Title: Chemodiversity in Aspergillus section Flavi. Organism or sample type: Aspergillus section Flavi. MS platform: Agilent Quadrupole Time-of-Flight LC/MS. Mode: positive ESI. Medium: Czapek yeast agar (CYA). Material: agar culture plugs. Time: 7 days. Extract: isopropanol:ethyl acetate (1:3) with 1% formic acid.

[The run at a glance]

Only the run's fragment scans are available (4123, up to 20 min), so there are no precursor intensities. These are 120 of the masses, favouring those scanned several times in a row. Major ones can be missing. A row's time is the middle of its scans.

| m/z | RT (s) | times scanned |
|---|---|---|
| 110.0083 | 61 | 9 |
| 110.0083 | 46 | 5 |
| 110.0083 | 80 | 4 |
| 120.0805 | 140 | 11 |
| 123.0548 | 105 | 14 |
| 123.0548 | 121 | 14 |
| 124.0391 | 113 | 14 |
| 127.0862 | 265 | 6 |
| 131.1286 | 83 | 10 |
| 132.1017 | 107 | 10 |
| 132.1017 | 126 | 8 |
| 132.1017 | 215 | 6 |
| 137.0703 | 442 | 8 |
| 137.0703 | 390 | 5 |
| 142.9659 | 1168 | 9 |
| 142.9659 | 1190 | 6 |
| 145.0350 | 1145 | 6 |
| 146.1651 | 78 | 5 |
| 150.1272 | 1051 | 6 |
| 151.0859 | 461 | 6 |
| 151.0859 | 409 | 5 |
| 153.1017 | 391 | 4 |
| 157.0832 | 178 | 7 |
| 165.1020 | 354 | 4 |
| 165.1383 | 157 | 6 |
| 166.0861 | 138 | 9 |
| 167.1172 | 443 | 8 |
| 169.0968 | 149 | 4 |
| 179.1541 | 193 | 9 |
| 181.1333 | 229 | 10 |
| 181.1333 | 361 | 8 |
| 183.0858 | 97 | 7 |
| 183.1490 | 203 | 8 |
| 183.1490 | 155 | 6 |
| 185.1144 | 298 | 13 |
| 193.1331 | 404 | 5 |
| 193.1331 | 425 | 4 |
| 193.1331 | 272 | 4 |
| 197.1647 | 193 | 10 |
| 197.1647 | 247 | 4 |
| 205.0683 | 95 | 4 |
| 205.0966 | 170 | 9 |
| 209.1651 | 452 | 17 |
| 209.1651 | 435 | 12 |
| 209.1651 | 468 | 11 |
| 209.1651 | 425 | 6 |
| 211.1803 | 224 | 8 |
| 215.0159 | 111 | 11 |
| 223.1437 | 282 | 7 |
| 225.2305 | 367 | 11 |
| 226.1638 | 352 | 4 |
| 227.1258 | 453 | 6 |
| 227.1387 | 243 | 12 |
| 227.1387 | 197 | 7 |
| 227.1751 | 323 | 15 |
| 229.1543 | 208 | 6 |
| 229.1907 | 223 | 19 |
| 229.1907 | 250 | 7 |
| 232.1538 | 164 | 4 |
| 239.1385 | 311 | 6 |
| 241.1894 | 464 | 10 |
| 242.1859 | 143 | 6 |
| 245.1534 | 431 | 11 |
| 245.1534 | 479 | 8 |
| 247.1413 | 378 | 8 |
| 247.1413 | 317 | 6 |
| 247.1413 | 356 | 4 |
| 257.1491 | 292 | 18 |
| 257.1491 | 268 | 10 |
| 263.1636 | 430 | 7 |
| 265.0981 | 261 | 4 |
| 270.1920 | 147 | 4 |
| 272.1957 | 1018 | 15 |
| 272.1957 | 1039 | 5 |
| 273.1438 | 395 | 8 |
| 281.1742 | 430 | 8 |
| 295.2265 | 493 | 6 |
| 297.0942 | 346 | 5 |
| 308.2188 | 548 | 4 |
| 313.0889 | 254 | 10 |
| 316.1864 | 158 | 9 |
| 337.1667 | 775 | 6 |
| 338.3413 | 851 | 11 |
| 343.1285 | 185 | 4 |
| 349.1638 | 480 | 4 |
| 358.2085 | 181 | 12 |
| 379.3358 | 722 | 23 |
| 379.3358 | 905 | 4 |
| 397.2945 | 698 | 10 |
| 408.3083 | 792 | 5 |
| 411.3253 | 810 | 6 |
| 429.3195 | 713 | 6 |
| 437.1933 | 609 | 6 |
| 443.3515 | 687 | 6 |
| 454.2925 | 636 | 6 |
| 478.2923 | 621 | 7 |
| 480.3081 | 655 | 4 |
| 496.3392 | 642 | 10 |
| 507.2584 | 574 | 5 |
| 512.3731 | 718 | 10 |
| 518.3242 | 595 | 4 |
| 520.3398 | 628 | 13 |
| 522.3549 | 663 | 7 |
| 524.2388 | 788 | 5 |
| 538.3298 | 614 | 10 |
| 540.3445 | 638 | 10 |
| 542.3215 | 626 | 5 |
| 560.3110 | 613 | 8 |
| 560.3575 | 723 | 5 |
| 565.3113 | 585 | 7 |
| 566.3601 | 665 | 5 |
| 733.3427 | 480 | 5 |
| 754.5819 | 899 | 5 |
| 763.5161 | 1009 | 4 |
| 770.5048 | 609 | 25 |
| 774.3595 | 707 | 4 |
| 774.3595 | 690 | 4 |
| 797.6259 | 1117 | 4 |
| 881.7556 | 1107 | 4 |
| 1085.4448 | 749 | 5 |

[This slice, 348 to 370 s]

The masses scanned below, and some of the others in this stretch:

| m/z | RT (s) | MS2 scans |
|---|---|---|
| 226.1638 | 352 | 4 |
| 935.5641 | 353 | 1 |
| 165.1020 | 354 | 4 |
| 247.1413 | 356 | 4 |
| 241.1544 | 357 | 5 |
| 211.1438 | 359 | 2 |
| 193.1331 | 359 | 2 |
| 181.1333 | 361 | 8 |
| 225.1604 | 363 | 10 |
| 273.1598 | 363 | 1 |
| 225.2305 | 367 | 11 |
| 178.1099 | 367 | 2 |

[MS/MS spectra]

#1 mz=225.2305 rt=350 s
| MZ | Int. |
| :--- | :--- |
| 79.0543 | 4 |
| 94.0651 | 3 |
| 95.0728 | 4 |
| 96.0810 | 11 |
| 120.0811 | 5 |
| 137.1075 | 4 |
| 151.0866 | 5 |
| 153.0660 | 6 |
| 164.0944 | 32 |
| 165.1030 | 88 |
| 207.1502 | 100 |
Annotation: No annotation.

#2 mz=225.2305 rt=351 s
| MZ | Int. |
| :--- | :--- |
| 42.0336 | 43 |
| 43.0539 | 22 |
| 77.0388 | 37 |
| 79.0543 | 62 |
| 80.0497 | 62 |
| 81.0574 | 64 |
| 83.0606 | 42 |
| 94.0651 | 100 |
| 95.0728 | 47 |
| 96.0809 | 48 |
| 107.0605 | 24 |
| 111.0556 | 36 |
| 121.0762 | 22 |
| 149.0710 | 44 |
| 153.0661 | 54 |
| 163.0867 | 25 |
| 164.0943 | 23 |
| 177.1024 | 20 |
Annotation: Low-mass fragments fit 43.0539 C3H7+, 42.0336 C2H4N+.

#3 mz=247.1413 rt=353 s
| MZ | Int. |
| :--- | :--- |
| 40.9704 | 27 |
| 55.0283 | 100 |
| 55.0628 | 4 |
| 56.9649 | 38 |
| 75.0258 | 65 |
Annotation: Ion formula C12H20N2NaO2+; adduct and structure open. This ion alone may not settle the call. Some main peaks are unassigned, so the spectrum may be mixed.

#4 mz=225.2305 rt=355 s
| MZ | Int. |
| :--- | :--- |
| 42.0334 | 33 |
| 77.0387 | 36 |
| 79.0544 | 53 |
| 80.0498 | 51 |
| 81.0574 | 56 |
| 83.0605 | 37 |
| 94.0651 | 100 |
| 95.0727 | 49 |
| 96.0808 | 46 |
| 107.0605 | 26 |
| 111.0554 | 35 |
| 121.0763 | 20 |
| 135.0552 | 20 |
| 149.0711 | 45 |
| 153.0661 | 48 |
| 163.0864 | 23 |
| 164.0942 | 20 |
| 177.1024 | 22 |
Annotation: Low-mass fragments fit 42.0334 C2H4N+.

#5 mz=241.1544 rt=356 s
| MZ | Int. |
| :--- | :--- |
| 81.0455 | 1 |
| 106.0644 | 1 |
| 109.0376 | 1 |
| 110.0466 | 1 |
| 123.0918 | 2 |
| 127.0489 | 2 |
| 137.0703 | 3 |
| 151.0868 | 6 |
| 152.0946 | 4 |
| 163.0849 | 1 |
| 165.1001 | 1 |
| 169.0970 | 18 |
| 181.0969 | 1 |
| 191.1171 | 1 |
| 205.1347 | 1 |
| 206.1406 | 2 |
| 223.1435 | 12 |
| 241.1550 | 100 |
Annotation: Likely formula C12H20N2O3 ([M+H]+, ion C12H21N2O3+). Estimated probability 0.98. Class: Diazines.
Candidates for C12H20N2O3 [M+H]+, with the chance of each: CC(C)Cc1ncc(C(O)C(C)C)[n+]([O-])c1O: 0.29 | CCC(C)(O)c1cnc(CC(C)C)c(=O)n1O: 0.14 | other: 0.57
Assigned peaks: 241.1550: precursor | 223.1435: C12H19N2O2+ (H2O lost) | 206.1406: C12H18N2O+• | 191.1171: C11H15N2O+ | 181.0969: C9H13N2O2+ (C3H8O lost) | 169.0970: C8H13N2O2+ (C4H8O lost) | 152.0946: C8H12N2O+• | 151.0868: C8H11N2O+ (C4H10O2 lost) | 137.0703: C7H9N2O+ | 127.0489: C5H7N2O2+ | 123.0918: C7H11N2+ | 106.0644: C7H8N+

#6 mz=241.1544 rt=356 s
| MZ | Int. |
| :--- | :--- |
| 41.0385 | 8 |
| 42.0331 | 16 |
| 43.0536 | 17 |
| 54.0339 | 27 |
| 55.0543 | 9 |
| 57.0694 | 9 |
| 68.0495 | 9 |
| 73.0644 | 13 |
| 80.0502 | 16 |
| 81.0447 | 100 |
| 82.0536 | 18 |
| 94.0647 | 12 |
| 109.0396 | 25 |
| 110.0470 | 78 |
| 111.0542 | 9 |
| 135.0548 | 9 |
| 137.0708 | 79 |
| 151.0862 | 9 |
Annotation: Likely formula C12H20N2O3 ([M+H]+, ion C12H21N2O3+). Estimated probability 0.93. Class: Diazines.
Candidates for C12H20N2O3 [M+H]+, with the chance of each: CCC(C)(O)c1cnc(CC(C)C)c(=O)n1O: 0.23 | Neohydroxyaspergillic Acid, CC(C)Cc1ncc(C(O)C(C)C)n(O)c1=O: 0.19 | other: 0.58
Assigned peaks: 151.0862: C8H11N2O+ (C4H10O2 lost) | 137.0708: C7H9N2O+ | 111.0542: C5H7N2O+ | 110.0470: C5H6N2O+• | 109.0396: C5H5N2O+ | 94.0647: C6H8N+ | 81.0447: C4H5N2+ | 80.0502: C5H6N+ | 73.0644: C4H9O+ | 68.0495: C4H6N+ | 57.0694: C4H9+ | 55.0543: C4H7+ | 54.0339: C3H4N+ | 43.0536: C3H7+ | 42.0331: C2H4N+ | 41.0385: C3H5+

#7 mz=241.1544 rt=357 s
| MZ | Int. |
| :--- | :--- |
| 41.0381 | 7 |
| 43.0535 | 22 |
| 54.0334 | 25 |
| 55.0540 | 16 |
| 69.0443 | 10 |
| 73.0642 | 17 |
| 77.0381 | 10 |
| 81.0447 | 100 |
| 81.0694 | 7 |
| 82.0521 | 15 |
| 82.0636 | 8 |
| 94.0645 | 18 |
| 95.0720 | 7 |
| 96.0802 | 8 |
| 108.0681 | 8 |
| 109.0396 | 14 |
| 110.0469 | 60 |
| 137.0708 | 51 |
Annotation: Likely formula C12H20N2O3 ([M+H]+, ion C12H21N2O3+). Estimated probability 0.93. Class: Diazines.
Candidates for C12H20N2O3 [M+H]+, with the chance of each: CCC(C)(O)c1cnc(CC(C)C)c(=O)n1O: 0.23 | Neohydroxyaspergillic Acid, CC(C)Cc1ncc(C(O)C(C)C)n(O)c1=O: 0.19 | other: 0.58
Assigned peaks: 137.0708: C7H9N2O+ | 110.0469: C5H6N2O+• | 109.0396: C5H5N2O+ | 96.0802: C6H10N+ | 94.0645: C6H8N+ | 81.0694: C6H9+ | 81.0447: C4H5N2+ | 77.0381: C6H5+ | 73.0642: C4H9O+ | 69.0443: C3H5N2+ | 55.0540: C4H7+ | 54.0334: C3H4N+ | 43.0535: C3H7+ | 41.0381: C3H5+

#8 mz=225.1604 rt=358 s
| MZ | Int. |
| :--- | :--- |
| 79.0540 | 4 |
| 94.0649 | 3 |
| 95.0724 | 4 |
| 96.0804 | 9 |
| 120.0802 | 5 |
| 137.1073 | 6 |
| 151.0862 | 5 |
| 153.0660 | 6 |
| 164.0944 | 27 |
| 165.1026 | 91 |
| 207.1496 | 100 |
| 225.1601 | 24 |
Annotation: Likely formula C12H20N2O2 ([M+H]+, ion C12H21N2O2+). Estimated probability 1.00. Class: Diazines.
Candidates for C12H20N2O2 [M+H]+, with the chance of each: 6-(2-hydroxybutan-2-yl)-3-(2-methylpropyl)-1H-pyrazin-2-one, CCC(C)(O)c1cnc(CC(C)C)c(=O)[nH]1: 0.24 | Neoaspergillic acid, CC(C)Cc1ncc(CC(C)C)[n+]([O-])c1O: 0.05 | Aspergillic acid, CCC(C)c1cnc(CC(C)C)c(=O)n1O: 0.04 | other: 0.67
Assigned peaks: 225.1601: precursor | 207.1496: C12H19N2O+ (H2O lost) | 165.1026: C9H13N2O+ (C3H8O lost) | 164.0944: C9H12N2O+• | 153.0660: C7H9N2O2+ (C5H12 lost) | 151.0862: C8H11N2O+ (C4H10O lost) | 137.1073: C8H13N2+ (C4H8O2 lost) | 120.0802: C8H10N+ | 96.0804: C6H10N+

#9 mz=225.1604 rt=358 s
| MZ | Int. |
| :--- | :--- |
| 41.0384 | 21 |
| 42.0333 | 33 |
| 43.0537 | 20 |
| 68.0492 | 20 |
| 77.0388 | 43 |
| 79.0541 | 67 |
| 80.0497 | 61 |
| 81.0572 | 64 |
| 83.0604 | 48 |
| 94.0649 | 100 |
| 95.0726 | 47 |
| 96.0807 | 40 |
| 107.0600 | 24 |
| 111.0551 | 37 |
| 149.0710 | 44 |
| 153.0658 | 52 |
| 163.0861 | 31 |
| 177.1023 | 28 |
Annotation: Ion formula C12H21N2O2+; adduct and structure open. Estimated probability 0.92. Class: Diazines.
Assigned peaks: 177.1023: C10H13N2O+ | 163.0861: C9H11N2O+ | 153.0658: C7H9N2O2+ (C5H12 lost) | 111.0551: C5H7N2O+ | 107.0600: C6H7N2+ | 96.0807: C6H10N+ | 94.0649: C6H8N+ | 83.0604: C4H7N2+ | 80.0497: C5H6N+ | 79.0541: C6H7+ | 77.0388: C6H5+ | 68.0492: C4H6N+ | 43.0537: C3H7+ | 42.0333: C2H4N+ | 41.0384: C3H5+

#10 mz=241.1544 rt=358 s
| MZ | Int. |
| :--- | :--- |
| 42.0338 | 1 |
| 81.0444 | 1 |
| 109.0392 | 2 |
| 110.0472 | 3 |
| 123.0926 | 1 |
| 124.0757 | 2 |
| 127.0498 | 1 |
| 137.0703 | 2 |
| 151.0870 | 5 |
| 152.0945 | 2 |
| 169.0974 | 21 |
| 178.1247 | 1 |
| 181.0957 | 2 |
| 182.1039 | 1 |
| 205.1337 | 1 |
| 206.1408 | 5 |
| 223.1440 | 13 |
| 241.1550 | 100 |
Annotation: Likely formula C12H20N2O3 ([M+H]+, ion C12H21N2O3+). Estimated probability 0.98.
Candidates for C12H20N2O3 [M+H]+, with the chance of each: CC(C)Cc1ncc(C(O)C(C)C)[n+]([O-])c1O: 0.29 | CCC(C)(O)c1cnc(CC(C)C)c(=O)n1O: 0.14 | other: 0.57
Assigned peaks: 241.1550: precursor | 223.1440: C12H19N2O2+ (H2O lost) | 206.1408: C12H18N2O+• | 205.1337: C12H17N2O+ (2 H2O lost) | 169.0974: C8H13N2O2+ (C4H8O lost) | 152.0945: C8H12N2O+• | 151.0870: C8H11N2O+ (C4H10O2 lost) | 137.0703: C7H9N2O+ | 127.0498: C5H7N2O2+ | 124.0757: C7H10NO+ | 110.0472: C5H6N2O+• | 109.0392: C5H5N2O+

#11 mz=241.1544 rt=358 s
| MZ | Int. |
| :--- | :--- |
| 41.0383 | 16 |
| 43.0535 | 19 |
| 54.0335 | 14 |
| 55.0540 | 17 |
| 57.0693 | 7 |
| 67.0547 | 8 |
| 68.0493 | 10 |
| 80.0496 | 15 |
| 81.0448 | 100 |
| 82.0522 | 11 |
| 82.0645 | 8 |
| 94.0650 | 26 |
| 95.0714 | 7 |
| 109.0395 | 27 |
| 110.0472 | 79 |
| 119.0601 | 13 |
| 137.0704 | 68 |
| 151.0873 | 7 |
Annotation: Likely formula C12H20N2O3 ([M+H]+, ion C12H21N2O3+). Estimated probability 0.93.
Candidates for C12H20N2O3 [M+H]+, with the chance of each: CCC(C)(O)c1cnc(CC(C)C)c(=O)n1O: 0.23 | Neohydroxyaspergillic Acid, CC(C)Cc1ncc(C(O)C(C)C)n(O)c1=O: 0.19 | other: 0.58
Assigned peaks: 137.0704: C7H9N2O+ | 119.0601: C7H7N2+ | 110.0472: C5H6N2O+• | 109.0395: C5H5N2O+ | 94.0650: C6H8N+ | 82.0645: C5H8N+ | 81.0448: C4H5N2+ | 80.0496: C5H6N+ | 68.0493: C4H6N+ | 67.0547: C5H7+ | 57.0693: C4H9+ | 55.0540: C4H7+ | 54.0335: C3H4N+ | 43.0535: C3H7+ | 41.0383: C3H5+

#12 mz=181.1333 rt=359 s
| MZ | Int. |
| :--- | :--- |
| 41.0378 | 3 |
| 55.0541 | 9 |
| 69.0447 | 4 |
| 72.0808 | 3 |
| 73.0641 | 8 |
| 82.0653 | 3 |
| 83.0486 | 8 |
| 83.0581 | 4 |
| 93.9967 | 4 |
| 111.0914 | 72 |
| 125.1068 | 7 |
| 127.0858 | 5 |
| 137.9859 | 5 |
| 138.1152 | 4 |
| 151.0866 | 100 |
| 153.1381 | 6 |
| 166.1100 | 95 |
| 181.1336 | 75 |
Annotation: Ion formula C10H17N2O+; adduct and structure open. Estimated probability 0.99.
Assigned peaks: 181.1336: precursor | 166.1100: C9H14N2O+• | 153.1381: C9H17N2+ (CO lost) | 151.0866: C8H11N2O+ (C2H6 lost) | 127.0858: C6H11N2O+ (C4H6 lost) | 125.1068: C7H13N2+ (C3H4O lost) | 111.0914: C6H11N2+ (C4H6O lost) | 83.0486: C5H7O+ (C5H10N2 lost) | 73.0641: C4H9O+ | 69.0447: C3H5N2+ | 55.0541: C4H7+

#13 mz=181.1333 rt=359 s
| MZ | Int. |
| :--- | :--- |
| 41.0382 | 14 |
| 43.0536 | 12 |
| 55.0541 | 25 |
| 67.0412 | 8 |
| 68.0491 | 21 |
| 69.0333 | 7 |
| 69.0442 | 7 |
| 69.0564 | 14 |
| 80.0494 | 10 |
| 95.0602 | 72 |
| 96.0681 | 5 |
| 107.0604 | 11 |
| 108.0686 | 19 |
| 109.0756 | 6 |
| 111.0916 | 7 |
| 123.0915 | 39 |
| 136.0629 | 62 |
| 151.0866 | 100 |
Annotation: Likely formula C10H16N2O ([M+H]+, ion C10H17N2O+). Estimated probability 0.96.
Assigned peaks: 151.0866: C8H11N2O+ (C2H6 lost) | 123.0915: C7H11N2+ (C3H6O lost) | 111.0916: C6H11N2+ (C4H6O lost) | 109.0756: C6H9N2+ (C4H8O lost) | 108.0686: C6H8N2+• | 107.0604: C6H7N2+ (C4H10O lost) | 95.0602: C5H7N2+ (C5H10O lost) | 80.0494: C5H6N+ | 69.0442: C3H5N2+ | 69.0333: C4H5O+ | 68.0491: C4H6N+ | 55.0541: C4H7+ | 43.0536: C3H7+ | 41.0382: C3H5+

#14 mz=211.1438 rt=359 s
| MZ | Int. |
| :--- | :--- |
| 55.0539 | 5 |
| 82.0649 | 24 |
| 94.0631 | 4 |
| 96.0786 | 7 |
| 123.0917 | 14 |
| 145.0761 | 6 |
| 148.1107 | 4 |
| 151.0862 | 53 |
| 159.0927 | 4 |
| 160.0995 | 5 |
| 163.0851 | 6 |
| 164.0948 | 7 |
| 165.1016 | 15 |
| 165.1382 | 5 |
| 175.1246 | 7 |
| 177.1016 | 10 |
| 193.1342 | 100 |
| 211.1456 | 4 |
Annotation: Likely formula C11H18N2O2 ([M+H]+, ion C11H19N2O2+). Estimated probability 0.71.
Assigned peaks: 211.1456: precursor | 177.1016: C10H13N2O+ | 165.1382: C10H17N2+ (CH2O2 lost) | 165.1016: C9H13N2O+ (C2H6O lost) | 151.0862: C8H11N2O+ (C3H8O lost) | 145.0761: C9H9N2+ | 123.0917: C7H11N2+ (C4H8O2 lost) | 82.0649: C5H8N+ | 55.0539: C4H7+

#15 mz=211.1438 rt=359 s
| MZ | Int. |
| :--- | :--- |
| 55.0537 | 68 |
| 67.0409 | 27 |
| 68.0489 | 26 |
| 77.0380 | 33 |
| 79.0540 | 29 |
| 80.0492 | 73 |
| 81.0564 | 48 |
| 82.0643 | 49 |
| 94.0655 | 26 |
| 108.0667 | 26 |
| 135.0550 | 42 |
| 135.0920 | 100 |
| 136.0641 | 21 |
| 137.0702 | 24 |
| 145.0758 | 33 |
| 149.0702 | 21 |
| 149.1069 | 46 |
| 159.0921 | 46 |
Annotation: Likely formula C11H18N2O2 ([M+H]+, ion C11H19N2O2+). Estimated probability 0.94.
Assigned peaks: 159.0921: C10H11N2+ | 149.1069: C9H13N2+ (C2H6O2 lost) | 149.0702: C8H9N2O+ | 145.0758: C9H9N2+ | 137.0702: C7H9N2O+ (C4H10O lost) | 135.0920: C8H11N2+ (C3H8O2 lost) | 94.0655: C6H8N+ | 82.0643: C5H8N+ | 80.0492: C5H6N+ | 79.0540: C6H7+ | 77.0380: C6H5+ | 68.0489: C4H6N+ | 55.0537: C4H7+

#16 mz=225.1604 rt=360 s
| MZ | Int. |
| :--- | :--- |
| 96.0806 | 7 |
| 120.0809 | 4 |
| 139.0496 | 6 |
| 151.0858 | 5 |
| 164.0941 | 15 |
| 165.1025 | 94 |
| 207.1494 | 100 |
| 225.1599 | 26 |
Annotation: Likely formula C12H20N2O2 ([M+H]+, ion C12H21N2O2+). Estimated probability 1.00. Class: Diazines.
Candidates for C12H20N2O2 [M+H]+, with the chance of each: 6-(2-hydroxybutan-2-yl)-3-(2-methylpropyl)-1H-pyrazin-2-one, CCC(C)(O)c1cnc(CC(C)C)c(=O)[nH]1: 0.24 | Neoaspergillic acid, CC(C)Cc1ncc(CC(C)C)[n+]([O-])c1O: 0.05 | Aspergillic acid, CCC(C)c1cnc(CC(C)C)c(=O)n1O: 0.04 | other: 0.67
Assigned peaks: 225.1599: precursor | 207.1494: C12H19N2O+ (H2O lost) | 165.1025: C9H13N2O+ (C3H8O lost) | 164.0941: C9H12N2O+• | 151.0858: C8H11N2O+ (C4H10O lost) | 139.0496: C6H7N2O2+ (C6H14 lost) | 96.0806: C6H10N+

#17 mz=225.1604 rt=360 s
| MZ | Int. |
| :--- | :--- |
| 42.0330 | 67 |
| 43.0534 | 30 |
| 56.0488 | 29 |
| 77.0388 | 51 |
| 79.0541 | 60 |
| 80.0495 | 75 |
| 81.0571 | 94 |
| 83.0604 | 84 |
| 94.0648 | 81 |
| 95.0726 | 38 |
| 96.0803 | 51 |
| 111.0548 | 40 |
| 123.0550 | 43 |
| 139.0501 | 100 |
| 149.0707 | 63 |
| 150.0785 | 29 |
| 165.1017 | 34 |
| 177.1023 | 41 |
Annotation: Ion formula C12H21N2O2+; adduct and structure open. Estimated probability 0.92. Class: Diazines.
Assigned peaks: 177.1023: C10H13N2O+ | 165.1017: C9H13N2O+ (C3H8O lost) | 150.0785: C8H10N2O+• | 139.0501: C6H7N2O2+ (C6H14 lost) | 123.0550: C6H7N2O+ | 111.0548: C5H7N2O+ | 96.0803: C6H10N+ | 94.0648: C6H8N+ | 83.0604: C4H7N2+ | 80.0495: C5H6N+ | 79.0541: C6H7+ | 77.0388: C6H5+ | 56.0488: C3H6N+ | 43.0534: C3H7+ | 42.0330: C2H4N+

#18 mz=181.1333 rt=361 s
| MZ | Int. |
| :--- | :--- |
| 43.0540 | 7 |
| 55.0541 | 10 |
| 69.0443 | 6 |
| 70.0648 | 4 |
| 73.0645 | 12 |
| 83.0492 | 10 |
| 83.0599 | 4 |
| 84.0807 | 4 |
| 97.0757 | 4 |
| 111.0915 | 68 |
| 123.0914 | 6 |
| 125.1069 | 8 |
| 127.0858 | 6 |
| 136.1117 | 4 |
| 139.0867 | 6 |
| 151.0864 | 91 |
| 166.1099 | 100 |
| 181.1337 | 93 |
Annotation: Ion formula C10H17N2O+; adduct and structure open. Estimated probability 1.00.
Assigned peaks: 181.1337: precursor | 166.1099: C9H14N2O+• | 151.0864: C8H11N2O+ (C2H6 lost) | 139.0867: C7H11N2O+ (C3H6 lost) | 127.0858: C6H11N2O+ (C4H6 lost) | 125.1069: C7H13N2+ (C3H4O lost) | 123.0914: C7H11N2+ (C3H6O lost) | 111.0915: C6H11N2+ (C4H6O lost) | 97.0757: C5H9N2+ (C5H8O lost) | 83.0492: C5H7O+ (C5H10N2 lost) | 73.0645: C4H9O+ | 70.0648: C4H8N+ | 69.0443: C3H5N2+ | 55.0541: C4H7+ | 43.0540: C3H7+

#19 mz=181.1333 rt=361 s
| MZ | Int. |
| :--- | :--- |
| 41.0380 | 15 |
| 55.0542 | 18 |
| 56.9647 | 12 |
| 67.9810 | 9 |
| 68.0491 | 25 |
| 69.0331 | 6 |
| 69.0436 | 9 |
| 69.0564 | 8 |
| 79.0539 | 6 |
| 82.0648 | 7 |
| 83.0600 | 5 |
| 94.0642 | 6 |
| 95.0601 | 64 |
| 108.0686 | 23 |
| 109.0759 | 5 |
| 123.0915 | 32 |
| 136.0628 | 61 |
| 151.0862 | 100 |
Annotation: Likely formula C10H16N2O ([M+H]+, ion C10H17N2O+). Estimated probability 0.96.
Assigned peaks: 151.0862: C8H11N2O+ (C2H6 lost) | 123.0915: C7H11N2+ (C3H6O lost) | 109.0759: C6H9N2+ (C4H8O lost) | 108.0686: C6H8N2+• | 95.0601: C5H7N2+ (C5H10O lost) | 94.0642: C6H8N+ (C4H9NO lost) | 83.0600: C4H7N2+ (C6H10O lost) | 82.0648: C5H8N+ (C5H9NO lost) | 79.0539: C6H7+ | 69.0436: C3H5N2+ | 69.0331: C4H5O+ | 68.0491: C4H6N+ | 55.0542: C4H7+ | 41.0380: C3H5+

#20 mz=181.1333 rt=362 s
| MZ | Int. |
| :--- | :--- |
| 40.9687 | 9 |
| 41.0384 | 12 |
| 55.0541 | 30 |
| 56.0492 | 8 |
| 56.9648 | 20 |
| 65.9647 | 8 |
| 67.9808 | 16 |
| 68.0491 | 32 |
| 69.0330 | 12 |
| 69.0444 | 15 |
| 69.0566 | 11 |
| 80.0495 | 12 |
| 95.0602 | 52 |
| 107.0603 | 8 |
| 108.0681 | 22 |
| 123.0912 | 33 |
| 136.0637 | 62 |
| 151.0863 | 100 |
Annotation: Likely formula C10H16N2O ([M+H]+, ion C10H17N2O+). Estimated probability 0.95.
Assigned peaks: 151.0863: C8H11N2O+ (C2H6 lost) | 123.0912: C7H11N2+ (C3H6O lost) | 108.0681: C6H8N2+• | 107.0603: C6H7N2+ (C4H10O lost) | 95.0602: C5H7N2+ (C5H10O lost) | 80.0495: C5H6N+ | 69.0444: C3H5N2+ | 69.0330: C4H5O+ | 68.0491: C4H6N+ | 56.0492: C3H6N+ | 55.0541: C4H7+ | 41.0384: C3H5+

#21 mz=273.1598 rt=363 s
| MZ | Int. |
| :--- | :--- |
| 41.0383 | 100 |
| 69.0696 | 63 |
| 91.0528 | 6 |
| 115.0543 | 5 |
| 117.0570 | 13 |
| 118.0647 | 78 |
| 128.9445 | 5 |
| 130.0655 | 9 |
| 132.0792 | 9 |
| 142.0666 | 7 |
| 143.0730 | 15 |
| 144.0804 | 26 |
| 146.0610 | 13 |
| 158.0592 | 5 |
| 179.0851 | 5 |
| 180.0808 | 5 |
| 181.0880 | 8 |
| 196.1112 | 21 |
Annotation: Ion formula C16H21N2O2+; adduct and structure open. Estimated probability 0.91.
Candidates for C16H20N2O2 [M+H]+, with the chance of each: 2-amino-3-[1-(3-methylbut-2-enyl)indol-3-yl]propanoic acid, CC(C)=CCn1cc(CC(N)C(=O)O)c2ccccc21: 0.04 | R-n-dmat, C=CC(C)(C)n1cc(CC(N)C(=O)O)c2ccccc21: 0.04 | CC(C)=CCc1cccc2[nH]cc(CC(N)C(=O)O)c12: 0.04 | other: 0.88
Assigned peaks: 196.1112: C14H14N+ (C2H7NO2 lost) | 180.0808: C13H10N+ | 179.0851: C14H11+ | 158.0592: C10H8NO+ | 144.0804: C10H10N+ | 143.0730: C10H9N+• | 130.0655: C9H8N+ | 118.0647: C8H8N+ | 117.0570: C8H7N+• | 115.0543: C9H7+ | 69.0696: C5H9+ | 41.0383: C3H5+

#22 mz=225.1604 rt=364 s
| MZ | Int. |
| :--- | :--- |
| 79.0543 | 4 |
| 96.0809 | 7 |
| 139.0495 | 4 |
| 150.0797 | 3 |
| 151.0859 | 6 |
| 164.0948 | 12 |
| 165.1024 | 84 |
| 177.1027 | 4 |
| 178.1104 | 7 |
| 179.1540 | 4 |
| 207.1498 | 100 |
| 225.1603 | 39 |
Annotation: Likely formula C12H20N2O2 ([M+H]+, ion C12H21N2O2+). Estimated probability 0.98. Class: Diazines.
Candidates for C12H20N2O2 [M+H]+, with the chance of each: 6-(2-hydroxybutan-2-yl)-3-(2-methylpropyl)-1H-pyrazin-2-one, CCC(C)(O)c1cnc(CC(C)C)c(=O)[nH]1: 0.24 | Neoaspergillic acid, CC(C)Cc1ncc(CC(C)C)[n+]([O-])c1O: 0.05 | Aspergillic acid, CCC(C)c1cnc(CC(C)C)c(=O)n1O: 0.04 | other: 0.67
Assigned peaks: 225.1603: precursor | 207.1498: C12H19N2O+ (H2O lost) | 177.1027: C10H13N2O+ | 165.1024: C9H13N2O+ (C3H8O lost) | 164.0948: C9H12N2O+• | 151.0859: C8H11N2O+ (C4H10O lost) | 139.0495: C6H7N2O2+ (C6H14 lost) | 96.0809: C6H10N+ | 79.0543: C6H7+

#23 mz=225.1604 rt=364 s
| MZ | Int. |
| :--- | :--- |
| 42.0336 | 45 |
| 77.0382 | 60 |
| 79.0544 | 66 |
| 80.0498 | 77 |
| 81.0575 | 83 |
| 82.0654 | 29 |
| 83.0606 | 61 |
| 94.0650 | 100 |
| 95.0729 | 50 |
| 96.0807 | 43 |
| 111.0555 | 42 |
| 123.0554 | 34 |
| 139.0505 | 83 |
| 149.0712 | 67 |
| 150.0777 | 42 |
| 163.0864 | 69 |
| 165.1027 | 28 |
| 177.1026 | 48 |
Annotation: Ion formula C12H21N2O2+; adduct and structure open. Estimated probability 0.92. Class: Diazines.
Assigned peaks: 177.1026: C10H13N2O+ | 165.1027: C9H13N2O+ (C3H8O lost) | 163.0864: C9H11N2O+ | 150.0777: C8H10N2O+• | 139.0505: C6H7N2O2+ (C6H14 lost) | 123.0554: C6H7N2O+ | 111.0555: C5H7N2O+ | 96.0807: C6H10N+ | 94.0650: C6H8N+ | 83.0606: C4H7N2+ | 82.0654: C5H8N+ | 80.0498: C5H6N+ | 79.0544: C6H7+ | 77.0382: C6H5+ | 42.0336: C2H4N+

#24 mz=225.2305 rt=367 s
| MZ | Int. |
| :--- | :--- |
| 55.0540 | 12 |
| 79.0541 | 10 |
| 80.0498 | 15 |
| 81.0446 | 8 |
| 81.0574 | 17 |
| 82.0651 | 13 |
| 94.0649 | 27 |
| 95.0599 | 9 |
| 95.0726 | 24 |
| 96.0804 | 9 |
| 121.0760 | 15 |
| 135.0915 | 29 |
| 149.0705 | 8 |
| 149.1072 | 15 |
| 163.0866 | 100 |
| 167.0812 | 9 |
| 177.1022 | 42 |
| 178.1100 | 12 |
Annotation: Low-mass fragments fit 96.0804 C6H10N+, 55.0540 C4H7+.

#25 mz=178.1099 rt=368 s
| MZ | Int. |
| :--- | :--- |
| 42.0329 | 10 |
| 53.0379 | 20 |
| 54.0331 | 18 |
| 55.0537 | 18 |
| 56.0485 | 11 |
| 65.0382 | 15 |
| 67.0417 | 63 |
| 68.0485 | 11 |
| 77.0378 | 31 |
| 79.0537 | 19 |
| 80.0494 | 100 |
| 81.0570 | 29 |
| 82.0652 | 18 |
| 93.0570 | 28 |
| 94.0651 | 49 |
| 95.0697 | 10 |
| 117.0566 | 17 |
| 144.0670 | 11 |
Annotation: Low-mass fragments fit 56.0485 C3H6N+, 55.0537 C4H7+, 42.0329 C2H4N+.

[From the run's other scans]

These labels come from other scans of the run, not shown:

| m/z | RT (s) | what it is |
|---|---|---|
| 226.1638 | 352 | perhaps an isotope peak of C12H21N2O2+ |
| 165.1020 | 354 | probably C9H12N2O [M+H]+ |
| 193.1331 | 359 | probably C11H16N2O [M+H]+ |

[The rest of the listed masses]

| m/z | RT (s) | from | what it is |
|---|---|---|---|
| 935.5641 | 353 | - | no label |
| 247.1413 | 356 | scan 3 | probably C12H20N2NaO2+ (the spectrum may be mixed) |
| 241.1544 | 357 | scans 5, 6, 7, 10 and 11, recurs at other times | probably C12H20N2O3 [M+H]+ (perhaps background, or a peak's tail) |
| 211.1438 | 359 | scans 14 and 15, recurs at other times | probably C11H18N2O2 [M+H]+ (perhaps background, or a peak's tail) |
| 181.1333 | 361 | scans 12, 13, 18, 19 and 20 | probably C10H16N2O [M+H]+ |
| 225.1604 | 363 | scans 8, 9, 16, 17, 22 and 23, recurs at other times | probably C12H20N2O2 [M+H]+ (perhaps background, or a peak's tail) |
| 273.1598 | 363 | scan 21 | C16H21N2O2+ |
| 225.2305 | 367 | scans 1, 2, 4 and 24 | no label |
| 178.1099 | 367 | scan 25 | no label |